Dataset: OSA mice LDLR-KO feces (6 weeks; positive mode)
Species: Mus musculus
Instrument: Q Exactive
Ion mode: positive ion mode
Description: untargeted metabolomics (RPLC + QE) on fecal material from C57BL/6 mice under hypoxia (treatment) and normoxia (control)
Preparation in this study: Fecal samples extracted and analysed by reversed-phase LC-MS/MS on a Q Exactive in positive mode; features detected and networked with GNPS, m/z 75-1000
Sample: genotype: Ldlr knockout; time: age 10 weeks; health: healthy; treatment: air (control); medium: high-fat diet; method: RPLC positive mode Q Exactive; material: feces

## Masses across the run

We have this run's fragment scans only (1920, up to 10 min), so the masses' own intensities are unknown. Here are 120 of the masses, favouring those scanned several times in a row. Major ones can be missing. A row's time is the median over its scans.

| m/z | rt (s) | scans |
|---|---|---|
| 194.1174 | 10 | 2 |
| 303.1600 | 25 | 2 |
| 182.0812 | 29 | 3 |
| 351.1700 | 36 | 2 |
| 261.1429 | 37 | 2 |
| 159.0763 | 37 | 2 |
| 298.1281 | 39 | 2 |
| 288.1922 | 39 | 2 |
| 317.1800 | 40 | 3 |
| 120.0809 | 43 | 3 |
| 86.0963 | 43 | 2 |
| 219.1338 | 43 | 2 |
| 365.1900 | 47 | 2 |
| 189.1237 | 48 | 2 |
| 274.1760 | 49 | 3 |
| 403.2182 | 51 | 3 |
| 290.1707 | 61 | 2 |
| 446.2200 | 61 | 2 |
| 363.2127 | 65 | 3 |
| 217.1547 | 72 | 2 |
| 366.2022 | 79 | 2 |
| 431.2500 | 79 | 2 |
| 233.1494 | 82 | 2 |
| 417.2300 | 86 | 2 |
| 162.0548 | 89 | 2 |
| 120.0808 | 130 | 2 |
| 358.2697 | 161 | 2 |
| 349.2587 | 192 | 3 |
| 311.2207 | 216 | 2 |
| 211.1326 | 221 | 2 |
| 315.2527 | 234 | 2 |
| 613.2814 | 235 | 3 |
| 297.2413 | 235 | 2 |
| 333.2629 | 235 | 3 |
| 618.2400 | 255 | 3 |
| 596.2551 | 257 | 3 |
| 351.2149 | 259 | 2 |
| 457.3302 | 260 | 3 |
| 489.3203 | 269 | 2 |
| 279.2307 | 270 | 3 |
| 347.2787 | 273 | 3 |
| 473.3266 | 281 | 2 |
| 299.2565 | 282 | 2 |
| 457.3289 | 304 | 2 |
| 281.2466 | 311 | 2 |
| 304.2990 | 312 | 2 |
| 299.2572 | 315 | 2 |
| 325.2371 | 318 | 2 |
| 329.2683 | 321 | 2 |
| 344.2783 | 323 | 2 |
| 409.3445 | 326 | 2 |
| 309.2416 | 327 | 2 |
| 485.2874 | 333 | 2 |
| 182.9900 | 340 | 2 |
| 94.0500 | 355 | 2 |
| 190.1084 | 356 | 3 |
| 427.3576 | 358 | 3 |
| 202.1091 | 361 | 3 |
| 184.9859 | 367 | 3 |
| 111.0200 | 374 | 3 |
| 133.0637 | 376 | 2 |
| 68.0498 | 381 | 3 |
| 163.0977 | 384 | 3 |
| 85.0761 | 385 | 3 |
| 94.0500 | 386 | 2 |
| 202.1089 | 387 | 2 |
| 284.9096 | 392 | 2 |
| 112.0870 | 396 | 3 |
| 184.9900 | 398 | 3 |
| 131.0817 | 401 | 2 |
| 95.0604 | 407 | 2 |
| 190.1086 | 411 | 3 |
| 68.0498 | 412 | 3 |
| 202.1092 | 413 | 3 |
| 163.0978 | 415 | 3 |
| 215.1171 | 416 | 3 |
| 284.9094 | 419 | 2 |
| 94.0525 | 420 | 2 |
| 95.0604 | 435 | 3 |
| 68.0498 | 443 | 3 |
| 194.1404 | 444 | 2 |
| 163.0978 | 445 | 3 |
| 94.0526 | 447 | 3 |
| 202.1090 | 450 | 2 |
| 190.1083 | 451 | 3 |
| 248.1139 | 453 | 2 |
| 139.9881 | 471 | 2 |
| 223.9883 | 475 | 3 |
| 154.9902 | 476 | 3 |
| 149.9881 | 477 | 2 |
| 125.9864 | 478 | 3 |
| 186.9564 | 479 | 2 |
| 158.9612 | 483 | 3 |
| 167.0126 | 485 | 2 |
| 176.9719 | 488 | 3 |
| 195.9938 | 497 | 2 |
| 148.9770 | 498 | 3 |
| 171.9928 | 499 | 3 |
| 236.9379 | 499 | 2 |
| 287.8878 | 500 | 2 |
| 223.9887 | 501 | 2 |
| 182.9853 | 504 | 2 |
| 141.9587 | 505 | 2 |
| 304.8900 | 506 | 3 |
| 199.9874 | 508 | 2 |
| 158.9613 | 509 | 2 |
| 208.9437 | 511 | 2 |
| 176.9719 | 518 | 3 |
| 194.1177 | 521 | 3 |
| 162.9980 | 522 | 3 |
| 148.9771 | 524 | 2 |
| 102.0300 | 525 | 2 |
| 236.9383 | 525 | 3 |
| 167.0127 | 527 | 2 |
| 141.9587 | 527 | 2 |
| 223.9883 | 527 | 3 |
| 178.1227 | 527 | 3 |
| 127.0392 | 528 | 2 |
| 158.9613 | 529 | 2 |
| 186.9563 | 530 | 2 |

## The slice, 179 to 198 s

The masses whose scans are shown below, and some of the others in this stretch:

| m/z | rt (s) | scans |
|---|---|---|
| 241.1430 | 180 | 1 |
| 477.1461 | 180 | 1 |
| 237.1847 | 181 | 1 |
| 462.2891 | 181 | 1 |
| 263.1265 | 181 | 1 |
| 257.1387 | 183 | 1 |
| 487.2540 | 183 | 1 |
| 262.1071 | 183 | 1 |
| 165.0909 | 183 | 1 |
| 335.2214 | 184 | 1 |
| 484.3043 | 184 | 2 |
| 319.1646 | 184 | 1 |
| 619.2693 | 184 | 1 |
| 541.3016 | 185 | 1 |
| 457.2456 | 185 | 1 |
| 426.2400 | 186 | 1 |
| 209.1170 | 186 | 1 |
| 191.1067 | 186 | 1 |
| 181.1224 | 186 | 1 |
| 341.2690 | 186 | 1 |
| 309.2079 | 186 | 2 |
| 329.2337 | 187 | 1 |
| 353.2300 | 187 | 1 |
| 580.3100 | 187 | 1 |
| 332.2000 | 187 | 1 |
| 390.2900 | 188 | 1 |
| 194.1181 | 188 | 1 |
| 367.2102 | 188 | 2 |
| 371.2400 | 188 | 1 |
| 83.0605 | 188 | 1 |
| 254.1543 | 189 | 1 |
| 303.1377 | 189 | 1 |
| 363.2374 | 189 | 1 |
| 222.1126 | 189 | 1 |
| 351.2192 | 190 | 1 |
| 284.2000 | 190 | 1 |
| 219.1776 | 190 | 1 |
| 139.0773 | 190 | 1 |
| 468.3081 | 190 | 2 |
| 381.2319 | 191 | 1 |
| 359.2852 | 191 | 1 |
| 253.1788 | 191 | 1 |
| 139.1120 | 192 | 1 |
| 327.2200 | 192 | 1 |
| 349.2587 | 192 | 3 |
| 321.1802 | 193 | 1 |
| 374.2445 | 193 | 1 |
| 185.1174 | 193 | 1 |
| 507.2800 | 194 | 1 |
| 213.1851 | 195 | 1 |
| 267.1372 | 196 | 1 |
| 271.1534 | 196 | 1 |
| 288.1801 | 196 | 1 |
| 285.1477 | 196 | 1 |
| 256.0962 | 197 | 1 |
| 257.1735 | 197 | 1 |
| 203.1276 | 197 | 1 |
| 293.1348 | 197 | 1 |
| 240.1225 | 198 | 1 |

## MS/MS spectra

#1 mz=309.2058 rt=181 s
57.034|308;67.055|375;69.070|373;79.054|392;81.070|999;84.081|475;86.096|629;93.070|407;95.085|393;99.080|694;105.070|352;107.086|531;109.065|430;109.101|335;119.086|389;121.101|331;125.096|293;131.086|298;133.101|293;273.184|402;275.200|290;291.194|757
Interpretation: Precursor loses H2O to 291.194, 2 H2O to 273.184. Fragments with one fitting formula: 133.101 C10H13+, 131.086 C10H11+, 119.086 C9H11+, 109.101 C8H13+, 107.086 C8H11+, 105.070 C8H9+, 95.085 C7H11+, 93.070 C7H9+, 86.096 C5H12N+, 84.081 C5H10N+, 81.070 C6H9+, 79.054 C6H7+, 69.070 C5H9+, 67.055 C5H7+, 57.034 C3H5O+. Possible markers: 86.096 (leucine or isoleucine immonium), 84.081 (lysine or pipecolate immonium).

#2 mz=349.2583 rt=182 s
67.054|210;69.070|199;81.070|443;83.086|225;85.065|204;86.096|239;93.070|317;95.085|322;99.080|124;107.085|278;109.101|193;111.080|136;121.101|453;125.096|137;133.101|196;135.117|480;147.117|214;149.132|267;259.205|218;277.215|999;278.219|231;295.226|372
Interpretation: Precursor loses 3 H2O to 295.226. Fragments with one fitting formula: 149.132 C11H17+, 147.117 C11H15+, 135.117 C10H15+, 133.101 C10H13+, 109.101 C8H13+, 107.085 C8H11+, 95.085 C7H11+, 93.070 C7H9+, 86.096 C5H12N+, 83.086 C6H11+, 81.070 C6H9+, 69.070 C5H9+, 67.054 C5H7+. Possible markers: 86.096 (leucine or isoleucine immonium).

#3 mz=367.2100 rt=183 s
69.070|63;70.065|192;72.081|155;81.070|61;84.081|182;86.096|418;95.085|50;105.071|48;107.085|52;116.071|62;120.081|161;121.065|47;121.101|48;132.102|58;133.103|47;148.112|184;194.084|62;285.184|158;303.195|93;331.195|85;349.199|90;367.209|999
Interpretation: Precursor loses H2O to 349.199, CH2O2 + H2O to 303.195. Fragments with one fitting formula: 148.112 C10H14N+, 120.081 C8H10N+, 116.071 C5H10NO2+, 107.085 C8H11+, 105.071 C8H9+, 95.085 C7H11+, 86.096 C5H12N+, 84.081 C5H10N+, 81.070 C6H9+, 72.081 C4H10N+, 70.065 C4H8N+, 69.070 C5H9+. Possible markers: 120.081 (phenylalanine immonium), 86.096 (leucine or isoleucine immonium), 84.081 (lysine or pipecolate immonium).

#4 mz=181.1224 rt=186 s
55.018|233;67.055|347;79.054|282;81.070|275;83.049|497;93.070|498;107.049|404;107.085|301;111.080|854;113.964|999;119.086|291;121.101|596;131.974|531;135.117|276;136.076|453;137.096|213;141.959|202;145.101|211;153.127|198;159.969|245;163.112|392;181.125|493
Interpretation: The ion is C11H17O2+. (p = 1.00).
Peak assignments: 55.018 C3H3O+ | 67.055 C5H7+ | 79.054 C6H7+ | 81.070 C6H9+ | 83.049 C5H7O+ | 93.070 C7H9+ | 107.049 C7H7O+ | 107.085 C8H11+ | 111.080 C7H11O+ | 119.086 C9H11+ | 135.117 C10H15+ | 137.096 C9H13O+ | 145.101 C11H13+ | 153.127 C10H17O+ | 163.112 C11H15O+

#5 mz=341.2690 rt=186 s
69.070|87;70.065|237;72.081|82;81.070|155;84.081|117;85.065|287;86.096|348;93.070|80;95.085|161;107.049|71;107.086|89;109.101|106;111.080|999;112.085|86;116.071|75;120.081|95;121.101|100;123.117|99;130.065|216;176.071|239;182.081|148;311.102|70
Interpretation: Fragments with one fitting formula: 130.065 C9H8N+, 123.117 C9H15+, 120.081 C8H10N+, 116.071 C5H10NO2+, 109.101 C8H13+, 107.086 C8H11+, 95.085 C7H11+, 93.070 C7H9+, 86.096 C5H12N+, 84.081 C5H10N+, 81.070 C6H9+, 72.081 C4H10N+, 70.065 C4H8N+, 69.070 C5H9+. Possible markers: 130.065 (indole methylene), 86.096 (leucine or isoleucine immonium), 70.065 (proline immonium).

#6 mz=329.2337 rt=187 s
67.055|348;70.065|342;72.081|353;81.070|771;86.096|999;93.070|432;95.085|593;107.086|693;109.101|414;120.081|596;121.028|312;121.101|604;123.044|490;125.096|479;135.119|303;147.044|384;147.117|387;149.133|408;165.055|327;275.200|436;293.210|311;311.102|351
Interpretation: Fragments with one fitting formula: 149.133 C11H17+, 120.081 C8H10N+, 109.101 C8H13+, 107.086 C8H11+, 95.085 C7H11+, 93.070 C7H9+, 86.096 C5H12N+, 81.070 C6H9+, 72.081 C4H10N+, 70.065 C4H8N+, 67.055 C5H7+. Possible markers: 120.081 (phenylalanine immonium), 86.096 (leucine or isoleucine immonium), 70.065 (proline immonium).

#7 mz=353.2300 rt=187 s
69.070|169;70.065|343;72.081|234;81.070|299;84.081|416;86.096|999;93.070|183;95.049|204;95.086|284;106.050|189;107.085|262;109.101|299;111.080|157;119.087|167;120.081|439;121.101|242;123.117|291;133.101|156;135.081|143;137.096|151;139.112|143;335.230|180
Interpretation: Fragments with one fitting formula: 133.101 C10H13+, 123.117 C9H15+, 120.081 C8H10N+, 109.101 C8H13+, 107.085 C8H11+, 106.050 C3H8NO3+, 95.086 C7H11+, 93.070 C7H9+, 86.096 C5H12N+, 84.081 C5H10N+, 81.070 C6H9+, 72.081 C4H10N+, 70.065 C4H8N+, 69.070 C5H9+. Possible markers: 120.081 (phenylalanine immonium), 86.096 (leucine or isoleucine immonium), 84.081 (lysine or pipecolate immonium).

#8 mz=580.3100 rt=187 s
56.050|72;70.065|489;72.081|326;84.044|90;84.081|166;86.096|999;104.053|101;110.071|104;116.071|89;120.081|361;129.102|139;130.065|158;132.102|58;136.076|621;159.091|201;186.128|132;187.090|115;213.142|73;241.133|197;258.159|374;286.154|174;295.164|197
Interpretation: Fragments with one fitting formula: 130.065 C9H8N+, 120.081 C8H10N+, 116.071 C5H10NO2+, 86.096 C5H12N+, 84.081 C5H10N+, 84.044 C4H6NO+, 72.081 C4H10N+, 70.065 C4H8N+, 56.050 C3H6N+. Possible markers: 130.065 (indole methylene), 120.081 (phenylalanine immonium), 86.096 (leucine or isoleucine immonium).

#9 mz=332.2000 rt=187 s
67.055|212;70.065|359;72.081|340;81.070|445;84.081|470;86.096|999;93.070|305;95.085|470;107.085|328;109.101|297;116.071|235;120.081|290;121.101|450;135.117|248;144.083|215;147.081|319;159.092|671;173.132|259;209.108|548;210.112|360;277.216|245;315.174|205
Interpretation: Precursor loses NH3 to 315.174. Tentative formulas, best first: C15H30N3O3S+, score 0.89. Top candidate: [M+H]+ of C15H29N3O3S. If C15H30N3O3S+: peaks explained: 315.174 C15H27N2O3S+, 210.112 C11H16NO3+, 173.132 C13H17+, 159.092 C10H11N2+, 147.081 C10H11O+, 135.117 C10H15+, 120.081 C8H10N+, 116.071 C5H10NO2+, 109.101 C8H13+, 107.085 C8H11+, 95.085 C7H11+, 93.070 C7H9+, 86.096 C5H12N+, 84.081 C5H10N+, 81.070 C6H9+, 72.081 C4H10N+, 70.065 C4H8N+, 67.055 C5H7+.

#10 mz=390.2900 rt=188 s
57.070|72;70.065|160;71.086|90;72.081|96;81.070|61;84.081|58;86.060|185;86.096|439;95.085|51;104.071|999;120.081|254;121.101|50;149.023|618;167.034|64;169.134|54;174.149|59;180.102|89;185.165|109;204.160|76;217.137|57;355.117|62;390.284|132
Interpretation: Fragments with one fitting formula: 120.081 C8H10N+, 104.071 C4H10NO2+, 95.085 C7H11+, 86.096 C5H12N+, 86.060 C4H8NO+, 84.081 C5H10N+, 81.070 C6H9+, 72.081 C4H10N+, 71.086 C5H11+, 70.065 C4H8N+, 57.070 C4H9+. Possible markers: 120.081 (phenylalanine immonium), 86.096 (leucine or isoleucine immonium), 70.065 (proline immonium).

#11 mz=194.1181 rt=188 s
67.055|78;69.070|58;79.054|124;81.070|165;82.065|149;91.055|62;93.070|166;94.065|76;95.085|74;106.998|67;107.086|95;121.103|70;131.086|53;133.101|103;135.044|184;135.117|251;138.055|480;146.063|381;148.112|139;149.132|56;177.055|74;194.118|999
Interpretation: Ion C11H16NO2+, likely [M+H]+ of C11H15NO2; structure open. (p = 0.72).
Peak assignments: 67.055 C5H7+ | 69.070 C5H9+ | 79.054 C6H7+ | 81.070 C6H9+ | 82.065 C5H8N+ | 91.055 C7H7+ | 93.070 C7H9+ | 94.065 C6H8N+ | 95.085 C7H11+ | 107.086 C8H11+ | 131.086 C10H11+ | 133.101 C10H13+ | 135.044 C8H7O2+ | 135.117 C10H15+ | 138.055 C7H8NO2+ | 148.112 C10H14N+ | 194.118 precursor

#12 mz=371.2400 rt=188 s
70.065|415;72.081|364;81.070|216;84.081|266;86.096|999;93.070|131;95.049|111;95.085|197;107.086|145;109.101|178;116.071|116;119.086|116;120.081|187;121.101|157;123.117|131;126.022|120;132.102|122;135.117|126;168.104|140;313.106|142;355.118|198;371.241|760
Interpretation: Fragments with one fitting formula: 135.117 C10H15+, 123.117 C9H15+, 120.081 C8H10N+, 119.086 C9H11+, 116.071 C5H10NO2+, 109.101 C8H13+, 107.086 C8H11+, 95.085 C7H11+, 93.070 C7H9+, 86.096 C5H12N+, 84.081 C5H10N+, 81.070 C6H9+, 72.081 C4H10N+, 70.065 C4H8N+. Possible markers: 120.081 (phenylalanine immonium), 86.096 (leucine or isoleucine immonium), 84.081 (lysine or pipecolate immonium).

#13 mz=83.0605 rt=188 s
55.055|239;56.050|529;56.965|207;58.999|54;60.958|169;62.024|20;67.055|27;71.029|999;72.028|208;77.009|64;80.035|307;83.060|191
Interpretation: The ion is C4H7N2+. This scan alone may not settle the call. Much of the strong signal is not assigned to this ion.

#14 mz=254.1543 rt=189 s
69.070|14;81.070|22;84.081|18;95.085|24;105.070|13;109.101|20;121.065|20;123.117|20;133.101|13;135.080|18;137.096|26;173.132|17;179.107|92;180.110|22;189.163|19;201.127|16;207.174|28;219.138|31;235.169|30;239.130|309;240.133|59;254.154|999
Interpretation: Best ion formula, uncertain: C17H20NO+. (p = 0.74).
Peak assignments: 69.070 C5H9+ | 81.070 C6H9+ | 84.081 C5H10N+ | 95.085 C7H11+ | 105.070 C8H9+ | 109.101 C8H13+ | 121.065 C8H9O+ | 123.117 C9H15+ | 133.101 C10H13+ | 135.080 C9H11O+ | 137.096 C9H13O+ | 173.132 C13H17+ | 201.127 C14H17O+ | 254.154 precursor

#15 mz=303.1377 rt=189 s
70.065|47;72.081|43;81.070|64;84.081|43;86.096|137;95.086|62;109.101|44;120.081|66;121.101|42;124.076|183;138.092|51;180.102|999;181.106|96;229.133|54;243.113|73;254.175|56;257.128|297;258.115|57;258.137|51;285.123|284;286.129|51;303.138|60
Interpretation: Best ion formula, uncertain: C13H23N2O4S+. (p = 0.72).
Peak assignments: 70.065 C4H8N+ | 72.081 C4H10N+ | 81.070 C6H9+ | 84.081 C5H10N+ | 86.096 C5H12N+ | 95.086 C7H11+ | 109.101 C8H13+ | 120.081 C8H10N+ | 124.076 C7H10NO+ | 138.092 C8H12NO+ | 180.102 C10H14NO2+ | 258.115 C12H20NO3S+ | 303.138 precursor

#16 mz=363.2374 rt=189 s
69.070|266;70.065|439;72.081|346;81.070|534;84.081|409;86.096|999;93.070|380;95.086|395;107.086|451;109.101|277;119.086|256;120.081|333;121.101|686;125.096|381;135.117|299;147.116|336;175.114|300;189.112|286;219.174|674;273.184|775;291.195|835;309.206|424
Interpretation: Precursor loses 3 H2O to 309.206. Fragments with one fitting formula: 135.117 C10H15+, 120.081 C8H10N+, 119.086 C9H11+, 109.101 C8H13+, 107.086 C8H11+, 95.086 C7H11+, 93.070 C7H9+, 86.096 C5H12N+, 84.081 C5H10N+, 81.070 C6H9+, 72.081 C4H10N+, 70.065 C4H8N+, 69.070 C5H9+. Possible markers: 120.081 (phenylalanine immonium), 86.096 (leucine or isoleucine immonium), 84.081 (lysine or pipecolate immonium). Tentative formulas, best first: C19H31N4O3+, score 0.11.

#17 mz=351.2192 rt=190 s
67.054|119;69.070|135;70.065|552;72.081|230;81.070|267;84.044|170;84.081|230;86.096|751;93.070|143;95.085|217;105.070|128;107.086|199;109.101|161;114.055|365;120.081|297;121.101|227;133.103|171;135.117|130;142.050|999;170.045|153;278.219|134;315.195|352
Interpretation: Fragments with one fitting formula: 142.050 C6H8NO3+, 135.117 C10H15+, 120.081 C8H10N+, 114.055 C5H8NO2+, 109.101 C8H13+, 107.086 C8H11+, 105.070 C8H9+, 95.085 C7H11+, 93.070 C7H9+, 86.096 C5H12N+, 84.081 C5H10N+, 84.044 C4H6NO+, 81.070 C6H9+, 72.081 C4H10N+, 70.065 C4H8N+, 69.070 C5H9+, 67.054 C5H7+. Possible markers: 120.081 (phenylalanine immonium), 86.096 (leucine or isoleucine immonium), 84.081 (lysine or pipecolate immonium).

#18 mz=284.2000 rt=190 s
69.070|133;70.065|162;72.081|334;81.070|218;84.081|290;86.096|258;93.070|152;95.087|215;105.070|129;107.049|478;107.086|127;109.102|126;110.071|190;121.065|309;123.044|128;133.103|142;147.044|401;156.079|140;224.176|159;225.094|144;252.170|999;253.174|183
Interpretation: Fragments with one fitting formula: 109.102 C8H13+, 107.086 C8H11+, 105.070 C8H9+, 95.087 C7H11+, 93.070 C7H9+, 86.096 C5H12N+, 84.081 C5H10N+, 81.070 C6H9+, 72.081 C4H10N+, 70.065 C4H8N+, 69.070 C5H9+. Possible markers: 86.096 (leucine or isoleucine immonium), 84.081 (lysine or pipecolate immonium), 70.065 (proline immonium).

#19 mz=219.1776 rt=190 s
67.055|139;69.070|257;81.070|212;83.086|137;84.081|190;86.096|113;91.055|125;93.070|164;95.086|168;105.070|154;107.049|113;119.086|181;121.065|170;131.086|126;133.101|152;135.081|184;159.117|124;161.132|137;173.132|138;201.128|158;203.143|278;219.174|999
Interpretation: Unknown.

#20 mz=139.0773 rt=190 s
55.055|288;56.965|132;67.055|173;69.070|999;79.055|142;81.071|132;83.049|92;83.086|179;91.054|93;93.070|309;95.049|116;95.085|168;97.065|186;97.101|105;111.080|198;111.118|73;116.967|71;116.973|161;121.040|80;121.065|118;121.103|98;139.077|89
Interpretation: Fragments with one fitting formula: 91.054 C7H7+, 83.086 C6H11+, 81.071 C6H9+, 79.055 C6H7+, 69.070 C5H9+, 67.055 C5H7+, 55.055 C4H7+.

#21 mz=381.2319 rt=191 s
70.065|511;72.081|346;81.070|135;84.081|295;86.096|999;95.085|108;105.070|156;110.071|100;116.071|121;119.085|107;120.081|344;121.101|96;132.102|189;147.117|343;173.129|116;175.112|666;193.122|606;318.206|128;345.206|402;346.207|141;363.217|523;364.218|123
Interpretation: Fragments with one fitting formula: 147.117 C11H15+, 120.081 C8H10N+, 119.085 C9H11+, 116.071 C5H10NO2+, 105.070 C8H9+, 95.085 C7H11+, 86.096 C5H12N+, 84.081 C5H10N+, 81.070 C6H9+, 72.081 C4H10N+, 70.065 C4H8N+. Possible markers: 120.081 (phenylalanine immonium), 86.096 (leucine or isoleucine immonium), 84.081 (lysine or pipecolate immonium).

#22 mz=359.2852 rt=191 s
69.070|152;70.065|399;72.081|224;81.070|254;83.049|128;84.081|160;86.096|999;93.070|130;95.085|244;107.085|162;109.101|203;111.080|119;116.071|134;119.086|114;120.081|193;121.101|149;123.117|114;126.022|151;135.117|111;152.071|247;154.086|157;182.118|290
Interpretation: Fragments with one fitting formula: 135.117 C10H15+, 123.117 C9H15+, 120.081 C8H10N+, 119.086 C9H11+, 116.071 C5H10NO2+, 109.101 C8H13+, 107.085 C8H11+, 95.085 C7H11+, 93.070 C7H9+, 86.096 C5H12N+, 84.081 C5H10N+, 81.070 C6H9+, 72.081 C4H10N+, 70.065 C4H8N+, 69.070 C5H9+. Possible markers: 120.081 (phenylalanine immonium), 86.096 (leucine or isoleucine immonium), 84.081 (lysine or pipecolate immonium).

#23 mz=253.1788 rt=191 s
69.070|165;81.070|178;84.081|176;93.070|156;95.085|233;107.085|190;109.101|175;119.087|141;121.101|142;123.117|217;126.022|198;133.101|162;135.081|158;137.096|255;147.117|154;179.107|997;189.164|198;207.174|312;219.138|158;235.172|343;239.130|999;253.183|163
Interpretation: Precursor loses CH2O2 to 207.174, CH2O2 + H2O to 189.164. Fragments with one fitting formula: 147.117 C11H15+, 133.101 C10H13+, 123.117 C9H15+, 109.101 C8H13+, 107.085 C8H11+, 95.085 C7H11+, 93.070 C7H9+, 81.070 C6H9+, 69.070 C5H9+.

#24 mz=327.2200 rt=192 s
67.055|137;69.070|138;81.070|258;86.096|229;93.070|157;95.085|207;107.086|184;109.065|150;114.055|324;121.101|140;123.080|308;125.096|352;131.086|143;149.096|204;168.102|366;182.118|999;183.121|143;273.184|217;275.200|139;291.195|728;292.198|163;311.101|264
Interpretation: Fragments with one fitting formula: 114.055 C5H8NO2+, 107.086 C8H11+, 95.085 C7H11+, 93.070 C7H9+, 86.096 C5H12N+, 81.070 C6H9+, 69.070 C5H9+, 67.055 C5H7+. Possible markers: 86.096 (leucine or isoleucine immonium).

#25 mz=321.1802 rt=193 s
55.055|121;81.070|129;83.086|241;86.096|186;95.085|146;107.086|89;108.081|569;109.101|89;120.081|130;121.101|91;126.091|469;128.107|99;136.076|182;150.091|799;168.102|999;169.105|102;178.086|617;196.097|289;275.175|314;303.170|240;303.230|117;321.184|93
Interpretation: Ion C17H25N2O4+, likely [M+H]+ of C17H24N2O4; structure open. This scan alone may not settle the call. (p = 0.85).
Peak assignments: 55.055 C4H7+ | 81.070 C6H9+ | 83.086 C6H11+ | 86.096 C5H12N+ | 95.085 C7H11+ | 107.086 C8H11+ | 108.081 C7H10N+ | 109.101 C8H13+ | 120.081 C8H10N+ | 126.091 C7H12NO+ | 128.107 C7H14NO+ | 136.076 C8H10NO+ | 150.091 C9H12NO+ | 168.102 C9H14NO2+ | 178.086 C10H12NO2+ | 196.097 C10H14NO3+ | 275.175 C16H23N2O2+ | 303.170 C17H23N2O3+ | 321.184 precursor

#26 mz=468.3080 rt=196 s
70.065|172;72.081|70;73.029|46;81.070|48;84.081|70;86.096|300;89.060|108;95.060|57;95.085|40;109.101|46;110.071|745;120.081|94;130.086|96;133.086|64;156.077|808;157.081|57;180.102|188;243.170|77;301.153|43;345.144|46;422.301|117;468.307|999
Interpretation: Ion C24H42N3O6+, likely [M+H]+ of C24H41N3O6; structure open. (p = 0.74).
Peak assignments: 70.065 C4H8N+ | 72.081 C4H10N+ | 73.029 C3H5O2+ | 81.070 C6H9+ | 84.081 C5H10N+ | 86.096 C5H12N+ | 95.060 C5H7N2+ | 95.085 C7H11+ | 109.101 C8H13+ | 110.071 C5H8N3+ | 120.081 C8H10N+ | 130.086 C6H12NO2+ | 156.077 C6H10N3O2+ | 180.102 C10H14NO2+ | 243.170 C12H23N2O3+ | 422.301 C23H40N3O4+ | 468.307 precursor
Candidates for C24H41N3O6 [M+H]+, with the chance of each: CCCCCCCCC1OOC(CCCCCCCC(=O)NC(Cc2cnc[nH]2)C(=O)O)O1 (in silico), p=11% | none of these, p=89%

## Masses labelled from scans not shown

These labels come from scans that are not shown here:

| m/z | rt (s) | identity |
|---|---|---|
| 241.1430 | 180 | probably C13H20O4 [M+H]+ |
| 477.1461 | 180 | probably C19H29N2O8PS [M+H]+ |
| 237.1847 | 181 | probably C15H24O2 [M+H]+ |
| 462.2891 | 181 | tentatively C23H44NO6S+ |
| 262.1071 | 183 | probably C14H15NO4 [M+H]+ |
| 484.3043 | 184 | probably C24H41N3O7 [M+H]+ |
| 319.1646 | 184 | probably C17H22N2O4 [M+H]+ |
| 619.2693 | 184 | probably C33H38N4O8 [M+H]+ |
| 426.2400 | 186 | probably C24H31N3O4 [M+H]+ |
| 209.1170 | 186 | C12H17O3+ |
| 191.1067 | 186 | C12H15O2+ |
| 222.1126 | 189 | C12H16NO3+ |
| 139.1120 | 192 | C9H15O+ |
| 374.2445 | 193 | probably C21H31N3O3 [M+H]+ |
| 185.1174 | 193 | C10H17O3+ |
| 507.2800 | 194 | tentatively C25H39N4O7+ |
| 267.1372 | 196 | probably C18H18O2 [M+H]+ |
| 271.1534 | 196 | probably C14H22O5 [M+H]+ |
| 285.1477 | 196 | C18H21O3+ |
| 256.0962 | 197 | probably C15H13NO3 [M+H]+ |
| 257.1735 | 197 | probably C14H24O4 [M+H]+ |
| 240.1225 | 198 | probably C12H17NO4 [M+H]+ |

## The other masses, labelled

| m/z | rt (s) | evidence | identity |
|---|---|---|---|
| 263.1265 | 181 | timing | probably [M+Na]+ of the molecule that gives 241.1430 (C13H20O4) |
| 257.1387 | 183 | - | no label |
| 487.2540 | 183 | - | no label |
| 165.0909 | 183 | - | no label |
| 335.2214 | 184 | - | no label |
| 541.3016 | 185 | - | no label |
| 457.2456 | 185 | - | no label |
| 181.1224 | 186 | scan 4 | C11H17O2+ |
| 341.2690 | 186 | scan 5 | no label |
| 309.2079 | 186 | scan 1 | no label |
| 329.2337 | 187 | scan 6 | no label |
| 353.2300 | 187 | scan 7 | no label |
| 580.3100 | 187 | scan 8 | no label |
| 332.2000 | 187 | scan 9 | no label |
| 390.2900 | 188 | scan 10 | no label |
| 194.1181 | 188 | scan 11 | probably C11H15NO2 [M+H]+ |
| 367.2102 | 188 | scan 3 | no label |
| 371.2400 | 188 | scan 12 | no label |
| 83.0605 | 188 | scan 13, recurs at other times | probably C4H7N2+ (the spectrum may be mixed) (perhaps background, or a peak's tail) |
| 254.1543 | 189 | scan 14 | tentatively C17H20NO+ |
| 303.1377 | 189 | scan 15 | tentatively C13H23N2O4S+ |
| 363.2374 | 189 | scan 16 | no label |
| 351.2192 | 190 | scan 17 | no label |
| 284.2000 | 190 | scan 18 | no label |
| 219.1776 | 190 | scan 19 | no label |
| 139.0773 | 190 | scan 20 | no label |
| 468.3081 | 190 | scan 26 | probably C24H41N3O6 [M+H]+ |
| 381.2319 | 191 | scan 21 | no label |
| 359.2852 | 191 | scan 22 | no label |
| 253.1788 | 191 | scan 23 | no label |
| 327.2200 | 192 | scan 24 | no label |
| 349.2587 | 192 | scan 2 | no label |
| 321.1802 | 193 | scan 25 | probably C17H24N2O4 [M+H]+ |
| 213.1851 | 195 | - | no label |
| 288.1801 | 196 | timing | probably [M+NH4]+ of the molecule that gives 271.1534 (C14H22O5) |
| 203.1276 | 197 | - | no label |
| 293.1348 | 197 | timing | probably [M+Na]+ of the molecule that gives 271.1534 (C14H22O5) |

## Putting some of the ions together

- At 180 s, 2 masses probably come from one molecule, C13H20O4: 241.1430 [M+H]+ and 263.1265 [M+Na]+.
- At 196 s, 3 masses probably come from one molecule, C14H22O5: 271.1534 [M+H]+, 293.1348 [M+Na]+ and 288.1801 [M+NH4]+.